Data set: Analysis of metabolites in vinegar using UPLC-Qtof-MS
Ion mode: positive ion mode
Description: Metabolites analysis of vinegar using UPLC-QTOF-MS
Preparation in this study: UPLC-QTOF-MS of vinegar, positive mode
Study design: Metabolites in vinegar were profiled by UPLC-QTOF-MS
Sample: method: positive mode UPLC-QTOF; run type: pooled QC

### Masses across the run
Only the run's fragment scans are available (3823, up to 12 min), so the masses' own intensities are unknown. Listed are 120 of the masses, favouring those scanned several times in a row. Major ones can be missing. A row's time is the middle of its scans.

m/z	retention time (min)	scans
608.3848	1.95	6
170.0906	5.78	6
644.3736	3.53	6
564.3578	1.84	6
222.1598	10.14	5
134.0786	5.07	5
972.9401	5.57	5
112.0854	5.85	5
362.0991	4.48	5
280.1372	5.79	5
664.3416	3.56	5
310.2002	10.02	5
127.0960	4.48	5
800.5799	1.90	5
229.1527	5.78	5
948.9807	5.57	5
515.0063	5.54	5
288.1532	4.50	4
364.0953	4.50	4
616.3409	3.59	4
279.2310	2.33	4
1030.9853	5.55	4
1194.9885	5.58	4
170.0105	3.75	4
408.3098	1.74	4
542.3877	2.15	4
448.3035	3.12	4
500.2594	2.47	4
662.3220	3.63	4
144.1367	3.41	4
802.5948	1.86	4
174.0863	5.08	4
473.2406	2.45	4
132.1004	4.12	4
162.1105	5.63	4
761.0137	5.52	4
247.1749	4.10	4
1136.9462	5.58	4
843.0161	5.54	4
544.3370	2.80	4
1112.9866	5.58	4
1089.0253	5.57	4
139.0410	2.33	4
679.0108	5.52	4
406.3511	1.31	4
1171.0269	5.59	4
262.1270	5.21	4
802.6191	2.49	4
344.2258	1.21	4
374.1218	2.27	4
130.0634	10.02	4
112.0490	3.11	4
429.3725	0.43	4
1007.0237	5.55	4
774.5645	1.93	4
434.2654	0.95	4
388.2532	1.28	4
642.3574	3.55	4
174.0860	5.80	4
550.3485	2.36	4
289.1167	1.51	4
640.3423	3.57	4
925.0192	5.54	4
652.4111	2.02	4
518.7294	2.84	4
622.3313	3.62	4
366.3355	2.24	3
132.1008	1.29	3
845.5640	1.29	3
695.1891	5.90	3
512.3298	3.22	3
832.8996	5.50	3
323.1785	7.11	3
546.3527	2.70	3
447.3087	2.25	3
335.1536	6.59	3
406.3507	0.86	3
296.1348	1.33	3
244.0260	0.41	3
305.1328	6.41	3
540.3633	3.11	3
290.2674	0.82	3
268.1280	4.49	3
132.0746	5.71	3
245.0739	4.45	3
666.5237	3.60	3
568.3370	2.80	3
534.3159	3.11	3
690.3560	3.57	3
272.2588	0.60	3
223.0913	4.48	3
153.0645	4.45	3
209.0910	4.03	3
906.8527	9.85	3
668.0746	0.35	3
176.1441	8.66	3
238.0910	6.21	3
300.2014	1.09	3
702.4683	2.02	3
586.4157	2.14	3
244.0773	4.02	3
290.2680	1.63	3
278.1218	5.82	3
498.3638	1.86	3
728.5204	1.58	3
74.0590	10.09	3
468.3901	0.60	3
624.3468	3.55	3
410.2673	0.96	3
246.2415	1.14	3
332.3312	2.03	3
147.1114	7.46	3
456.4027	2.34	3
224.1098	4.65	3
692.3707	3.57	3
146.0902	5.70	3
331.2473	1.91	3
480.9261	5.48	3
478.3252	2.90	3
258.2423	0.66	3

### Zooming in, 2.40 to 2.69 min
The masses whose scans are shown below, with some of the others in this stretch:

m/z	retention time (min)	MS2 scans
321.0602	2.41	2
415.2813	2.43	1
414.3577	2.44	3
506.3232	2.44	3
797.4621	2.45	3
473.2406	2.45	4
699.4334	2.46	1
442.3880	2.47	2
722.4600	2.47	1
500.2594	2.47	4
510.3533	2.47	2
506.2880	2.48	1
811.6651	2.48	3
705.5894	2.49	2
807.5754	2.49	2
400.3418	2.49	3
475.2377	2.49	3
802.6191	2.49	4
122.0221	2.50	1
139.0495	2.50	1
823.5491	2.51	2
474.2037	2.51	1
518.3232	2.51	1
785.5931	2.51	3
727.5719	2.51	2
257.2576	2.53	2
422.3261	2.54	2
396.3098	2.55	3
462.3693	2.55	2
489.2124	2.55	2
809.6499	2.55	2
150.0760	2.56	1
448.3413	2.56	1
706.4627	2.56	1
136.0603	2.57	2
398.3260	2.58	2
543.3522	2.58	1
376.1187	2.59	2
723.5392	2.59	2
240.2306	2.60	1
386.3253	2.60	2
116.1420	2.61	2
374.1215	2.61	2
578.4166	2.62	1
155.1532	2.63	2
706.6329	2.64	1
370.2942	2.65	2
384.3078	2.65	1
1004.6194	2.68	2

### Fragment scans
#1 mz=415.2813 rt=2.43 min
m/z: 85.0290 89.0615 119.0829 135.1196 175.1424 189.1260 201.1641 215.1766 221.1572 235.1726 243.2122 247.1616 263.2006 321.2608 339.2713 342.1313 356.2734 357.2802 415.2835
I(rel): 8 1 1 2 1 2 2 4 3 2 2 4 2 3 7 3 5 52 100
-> Tentatively Deoxycholic acid, CC(CCC(=O)O)C1CCC2C3CCC4CC(O)CCC4(C)C3CC(O)C12C or a related isomer (C24H40O4, [M+Na]+). Confidence 0.55.
Ranked candidates for C24H40O4 [M+Na]+: Deoxycholic acid, CC(CCC(=O)O)C1CCC2C3CCC4CC(O)CCC4(C)C3CC(O)C12C, p=0.11; ChenoDeoxyCholic acid, CC(CCC(=O)O)C1CCC2C3C(O)CC4CC(O)CCC4(C)C3CCC12C, p=0.04; 11beta,12beta-Dihydroxy-5beta-cholan-24-oic Acid, CC(CCC(=O)O)C1CCC2C3CCC4CCCCC4(C)C3C(O)C(O)C12C, p=0.04; 2beta,3alpha-Dihydroxy-5beta-cholan-24-oic Acid, CC(CCC(=O)O)C1CCC2C3CCC4CC(O)C(O)CC4(C)C3CCC12C, p=0.03; other, p=0.78
Peak assignments: 85.0290 = C4H5O2+; 201.1641 = C15H21+; 357.2802 = C24H37O2+; 415.2835 = C24H40NaO4+ precursor

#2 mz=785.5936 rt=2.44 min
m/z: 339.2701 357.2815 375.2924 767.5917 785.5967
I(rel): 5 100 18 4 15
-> Appears at about the same time as scan 1, and the two masses fit one molecule, C24H40O4, as [M+Na]+ there and [2M+H]+ here. The ion is then C48H81O8+.

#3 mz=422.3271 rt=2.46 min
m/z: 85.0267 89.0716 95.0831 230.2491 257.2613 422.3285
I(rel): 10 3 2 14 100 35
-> Ion formula probably C25H44NO4+. A better scan would help confirm this. Much of the strong signal is not assigned to this ion.

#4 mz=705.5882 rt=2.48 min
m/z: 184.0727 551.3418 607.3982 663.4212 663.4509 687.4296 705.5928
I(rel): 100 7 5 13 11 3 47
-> Lipid: SM 34:0;O2 (C39H81N2O6P, [M+H]+). Sum composition; the individual chains are not resolved.

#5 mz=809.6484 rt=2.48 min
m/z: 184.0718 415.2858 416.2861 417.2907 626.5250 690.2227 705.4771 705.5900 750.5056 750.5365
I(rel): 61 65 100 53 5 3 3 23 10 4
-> Ion formula probably C47H90N2O6P+. A better scan would help confirm this. Confidence 0.75.
Peak assignments: 184.0718 = C5H15NO4P+

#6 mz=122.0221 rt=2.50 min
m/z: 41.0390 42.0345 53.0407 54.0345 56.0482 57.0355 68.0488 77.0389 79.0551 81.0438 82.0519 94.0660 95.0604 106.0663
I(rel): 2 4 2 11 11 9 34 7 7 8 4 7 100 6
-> Small ions: 56.0482 C3H6N+, 54.0345 C3H4N+.

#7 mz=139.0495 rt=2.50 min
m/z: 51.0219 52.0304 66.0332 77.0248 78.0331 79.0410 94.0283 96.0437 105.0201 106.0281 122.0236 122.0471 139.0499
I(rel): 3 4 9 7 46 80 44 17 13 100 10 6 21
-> Tentative: Nicotinamide N-oxide (C6H6N2O2, [M+H]+), NC(=O)c1ccc[n+]([O-])c1, or a close isomer.
Peak assignments: 51.0219 = C4H3+ loss of C2H4N2O2; 66.0332 = C4H4N+ loss of C2H3NO2; 78.0331 = C5H4N+ loss of CH3NO2; 94.0283 = C5H4NO+ loss of CH3NO; 96.0437 = C5H6NO+ loss of HNCO; 122.0236 = C6H4NO2+ loss of NH3; 139.0499 = C6H7N2O2+ precursor

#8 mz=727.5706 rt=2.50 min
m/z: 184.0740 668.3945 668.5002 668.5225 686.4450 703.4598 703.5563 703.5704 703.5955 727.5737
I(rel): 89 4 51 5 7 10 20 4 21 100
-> Elutes with scan 4, and together they fit one molecule, C39H81N2O6P, as [M+H]+ there and [M+Na]+ here. That would make the ion C39H81N2NaO6P+.
Peak assignments: 668.5002 = C36H72NNaO6P+ loss of C3H9N; 727.5737 = C39H81N2NaO6P+ precursor

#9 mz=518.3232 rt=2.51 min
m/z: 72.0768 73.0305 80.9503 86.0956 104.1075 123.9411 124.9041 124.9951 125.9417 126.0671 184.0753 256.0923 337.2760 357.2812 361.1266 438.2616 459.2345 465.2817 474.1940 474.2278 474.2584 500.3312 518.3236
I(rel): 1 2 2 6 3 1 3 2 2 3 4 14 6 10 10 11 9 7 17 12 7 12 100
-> Small ions: 104.1075 C5H14NO+, 86.0956 C5H12N+. Possible markers: 104.1075 (choline).

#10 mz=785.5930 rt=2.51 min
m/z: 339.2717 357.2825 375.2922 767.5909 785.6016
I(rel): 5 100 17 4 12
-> Elutes with scan 1, and together they fit one molecule, C24H40O4, as [M+Na]+ there and [2M+H]+ here. That would make the ion C48H81O8+.

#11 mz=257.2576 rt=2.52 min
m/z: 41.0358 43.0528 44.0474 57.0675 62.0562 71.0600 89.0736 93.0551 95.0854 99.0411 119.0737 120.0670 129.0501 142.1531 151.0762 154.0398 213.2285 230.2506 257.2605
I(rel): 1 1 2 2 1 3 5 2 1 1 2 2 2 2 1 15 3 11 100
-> Small ions: 71.0600 C3H7N2+, 44.0474 C2H6N+, 43.0528 C3H7+.

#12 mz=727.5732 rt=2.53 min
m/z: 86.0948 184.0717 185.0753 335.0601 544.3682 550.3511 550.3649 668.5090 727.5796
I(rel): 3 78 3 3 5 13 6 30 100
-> Elutes with scan 4, and together they fit one molecule, C39H81N2O6P, as [M+H]+ there and [M+Na]+ here. Without that clue: Fragments are those of a sphingomyelin. Mass fits SM 36:3;O2, C41H79N2O6P, as [M+H]+.
Peak assignments: 86.0948 = C5H12N+; 184.0717 = C5H15NO4P+; 544.3682 = C29H55NO6P+

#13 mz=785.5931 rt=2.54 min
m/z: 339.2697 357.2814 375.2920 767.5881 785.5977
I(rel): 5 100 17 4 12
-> Comes out with scan 1, and together they fit one molecule, C24H40O4, as [M+Na]+ there and [2M+H]+ here. That would make the ion C48H81O8+.

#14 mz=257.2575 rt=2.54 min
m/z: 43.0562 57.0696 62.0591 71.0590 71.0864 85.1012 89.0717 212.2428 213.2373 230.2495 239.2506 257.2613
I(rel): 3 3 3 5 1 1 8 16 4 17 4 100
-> Small ions: 89.0717 C3H9N2O+, 85.1012 C6H13+, 71.0590 C3H7N2+, 62.0591 C2H8NO+, 57.0696 C4H9+.

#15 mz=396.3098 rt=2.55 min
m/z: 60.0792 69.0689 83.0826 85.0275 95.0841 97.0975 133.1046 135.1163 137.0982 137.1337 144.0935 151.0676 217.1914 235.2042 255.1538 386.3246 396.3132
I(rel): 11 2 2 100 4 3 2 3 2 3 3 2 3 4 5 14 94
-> Ion formula C23H42NO4+; adduct and structure open. Confidence 1.00.
Peak assignments: 60.0792 = C3H10N+; 85.0275 = C4H5O2+; 235.2042 = C16H27O+

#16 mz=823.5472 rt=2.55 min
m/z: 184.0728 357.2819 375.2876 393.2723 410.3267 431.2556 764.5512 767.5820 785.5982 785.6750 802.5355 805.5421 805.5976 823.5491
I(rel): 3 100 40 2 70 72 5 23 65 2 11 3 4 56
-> Comes out with scan 1, and the two masses fit one molecule, C24H40O4, as [M+Na]+ there and [2M+K]+ here. So this ion is probably C48H80KO8+.
Peak assignments: 375.2876 = C24H39O3+; 767.5820 = C48H79O7+ loss of HKO; 823.5491 = C48H80KO8+ precursor

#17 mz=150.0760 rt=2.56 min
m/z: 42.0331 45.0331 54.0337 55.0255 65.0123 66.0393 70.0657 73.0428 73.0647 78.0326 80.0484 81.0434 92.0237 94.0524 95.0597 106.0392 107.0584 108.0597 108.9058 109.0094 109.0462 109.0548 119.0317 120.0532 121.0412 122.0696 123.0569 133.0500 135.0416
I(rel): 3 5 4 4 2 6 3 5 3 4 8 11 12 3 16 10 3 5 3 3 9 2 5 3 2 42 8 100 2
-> Likely formula C6H7N5 ([M+H]+, ion C6H8N5+). Confidence 0.97.
Ranked candidates for C6H7N5 [M+H]+: 7-Methyladenine, Cn1cnc2ncnc(N)c21, p=0.14; 6-amino-9-methyl-9H-purin-9-ium, CN1C=Nc2c(N)ncnc21, p=0.13; other, p=0.73
Peak assignments: 81.0434 = C4H5N2+ loss of C2H3N3; 92.0237 = C4H2N3+ loss of C2H6N2; 95.0597 = C5H7N2+ loss of CHN3; 106.0392 = C5H4N3+ loss of CH4N2; 133.0500 = C6H5N4+ loss of NH3

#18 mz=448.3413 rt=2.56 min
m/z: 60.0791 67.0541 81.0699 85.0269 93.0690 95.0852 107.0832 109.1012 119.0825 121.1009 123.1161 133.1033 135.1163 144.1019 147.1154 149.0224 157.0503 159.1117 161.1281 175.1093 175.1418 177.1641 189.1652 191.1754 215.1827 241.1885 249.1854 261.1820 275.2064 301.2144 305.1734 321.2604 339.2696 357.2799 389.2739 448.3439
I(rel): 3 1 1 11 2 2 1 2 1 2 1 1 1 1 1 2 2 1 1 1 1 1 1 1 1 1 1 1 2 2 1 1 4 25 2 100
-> Ion formula probably C27H46NO4+. Confidence 0.80.
Peak assignments: 60.0791 = C3H10N+; 67.0541 = C5H7+; 81.0699 = C6H9+; 85.0269 = C4H5O2+; 93.0690 = C7H9+; 95.0852 = C7H11+; 107.0832 = C8H11+; 109.1012 = C8H13+; 121.1009 = C9H13+; 123.1161 = C9H15+; 135.1163 = C10H15+; 144.1019 = C7H14NO2+; 147.1154 = C11H15+; 149.0224 = C8H5O3+; 157.0503 = C7H9O4+; 175.1093 = C12H15O+; 249.1854 = C16H25O2+; 301.2144 = C20H29O2+; 339.2696 = C24H35O+; 357.2799 = C24H37O2+ loss of C3H9NO2; 448.3439 = C27H46NO4+ precursor

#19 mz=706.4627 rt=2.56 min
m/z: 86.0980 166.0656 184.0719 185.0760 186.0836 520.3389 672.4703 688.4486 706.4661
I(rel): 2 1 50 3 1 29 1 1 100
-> Likely formula C36H68NO10P ([M+H]+, ion C36H69NO10P+). Confidence 0.80.
Peak assignments: 184.0719 = C5H15NO4P+; 706.4661 = C36H69NO10P+ precursor

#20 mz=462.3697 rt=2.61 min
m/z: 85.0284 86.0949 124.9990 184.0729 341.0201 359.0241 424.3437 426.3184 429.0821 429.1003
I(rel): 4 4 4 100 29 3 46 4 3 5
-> Ion formula C25H53NO4P+; adduct and structure open. Confidence 0.98.
Peak assignments: 86.0949 = C5H12N+

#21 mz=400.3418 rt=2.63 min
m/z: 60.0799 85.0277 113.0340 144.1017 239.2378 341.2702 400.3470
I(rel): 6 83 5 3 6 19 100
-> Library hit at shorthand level: CAR 16:0 | C23H45NO4 | [M+H]+.
Peak assignments: 60.0799 = C3H10N+; 85.0277 = C4H5O2+; 144.1017 = C7H14NO2+; 239.2378 = C16H31O+; 341.2702 = C20H37O4+ loss of C3H9N

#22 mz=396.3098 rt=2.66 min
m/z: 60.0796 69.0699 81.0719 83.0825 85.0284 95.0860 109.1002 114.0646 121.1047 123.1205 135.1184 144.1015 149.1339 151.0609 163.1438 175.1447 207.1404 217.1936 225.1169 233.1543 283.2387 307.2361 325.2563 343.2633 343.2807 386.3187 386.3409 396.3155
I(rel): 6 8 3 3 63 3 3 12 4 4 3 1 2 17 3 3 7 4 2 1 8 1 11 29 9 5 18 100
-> Candidate ion formulas, none certain: C23H42NO4+, score 0.51. Assuming C23H42NO4+: peaks explained: 343.2807 C20H39O4+, 343.2633 C23H35O2+, 283.2387 C21H31+, 217.1936 C16H25+, 109.1002 C8H13+, 95.0860 C7H11+, 85.0284 C4H5O2+, 69.0699 C5H9+, 60.0796 C3H10N+.

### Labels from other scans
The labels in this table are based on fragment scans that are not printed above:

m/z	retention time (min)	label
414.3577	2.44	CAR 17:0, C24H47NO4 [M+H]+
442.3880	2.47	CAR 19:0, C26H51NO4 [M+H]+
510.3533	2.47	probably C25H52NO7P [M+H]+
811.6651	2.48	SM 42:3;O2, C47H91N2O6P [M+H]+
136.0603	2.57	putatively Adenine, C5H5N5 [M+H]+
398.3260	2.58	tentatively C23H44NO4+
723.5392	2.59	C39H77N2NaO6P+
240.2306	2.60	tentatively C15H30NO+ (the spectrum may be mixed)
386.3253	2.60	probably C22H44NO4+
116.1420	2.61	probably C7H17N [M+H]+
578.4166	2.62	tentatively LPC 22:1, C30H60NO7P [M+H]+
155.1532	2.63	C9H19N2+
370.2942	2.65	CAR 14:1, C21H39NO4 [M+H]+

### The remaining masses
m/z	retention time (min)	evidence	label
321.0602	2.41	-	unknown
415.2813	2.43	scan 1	tentatively Deoxycholic acid or an isomer, C24H40O4 [M+Na]+
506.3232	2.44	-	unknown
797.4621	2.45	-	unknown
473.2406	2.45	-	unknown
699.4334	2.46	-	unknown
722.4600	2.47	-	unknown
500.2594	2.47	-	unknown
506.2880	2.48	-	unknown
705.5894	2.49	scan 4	SM 34:0;O2, C39H81N2O6P [M+H]+
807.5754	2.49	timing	probably [2M+Na]+ of the molecule that gives 415.2813 (tentatively Deoxycholic acid or an isomer)
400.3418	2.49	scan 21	putatively CAR 16:0, C23H45NO4 [M+H]+
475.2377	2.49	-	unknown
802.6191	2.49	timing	probably [2M+NH4]+ of the molecule that gives 415.2813 (tentatively Deoxycholic acid or an isomer)
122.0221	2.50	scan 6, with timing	probably [M+H-NH3]+ of the molecule that gives 139.0495 (tentatively Nicotinamide N-oxide or an isomer)
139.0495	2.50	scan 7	tentatively Nicotinamide N-oxide or an isomer, C6H6N2O2 [M+H]+
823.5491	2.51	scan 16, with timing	probably [2M+K]+ of the molecule that gives 415.2813 (tentatively Deoxycholic acid or an isomer)
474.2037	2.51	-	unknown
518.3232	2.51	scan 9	unknown
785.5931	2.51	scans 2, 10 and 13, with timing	probably [2M+H]+ of the molecule that gives 415.2813 (tentatively Deoxycholic acid or an isomer)
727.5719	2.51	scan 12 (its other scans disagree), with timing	SM 36:3;O2, C41H79N2O6P [M+H]+, though it may just be [M+Na]+ of the molecule that gives 705.5894 (SM 34:0;O2)
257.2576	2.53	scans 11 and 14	unknown
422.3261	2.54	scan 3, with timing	tentatively C25H44NO4+ (the spectrum may be mixed), though it may just be [M+Na]+ of the molecule that gives 400.3418 (putatively CAR 16:0)
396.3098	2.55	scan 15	C23H42NO4+
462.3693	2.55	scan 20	C25H53NO4P+
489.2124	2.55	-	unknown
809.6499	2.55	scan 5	tentatively C47H90N2O6P+
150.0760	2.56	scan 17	probably C6H7N5 [M+H]+
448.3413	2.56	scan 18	tentatively C27H46NO4+
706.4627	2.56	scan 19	probably C36H68NO10P [M+H]+
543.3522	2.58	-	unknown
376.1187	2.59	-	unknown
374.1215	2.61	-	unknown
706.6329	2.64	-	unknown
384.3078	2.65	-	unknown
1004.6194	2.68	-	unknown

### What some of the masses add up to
- At 2.43 min, 5 masses probably come from one molecule, tentatively Deoxycholic acid or an isomer (C24H40O4): 415.2813 [M+Na]+, 785.5931 [2M+H]+, 807.5754 [2M+Na]+, 802.6191 [2M+NH4]+ and 823.5491 [2M+K]+.
- At 2.50 min, 2 masses probably come from one molecule, tentatively Nicotinamide N-oxide or an isomer (C6H6N2O2): 139.0495 [M+H]+ and 122.0221 [M+H-NH3]+.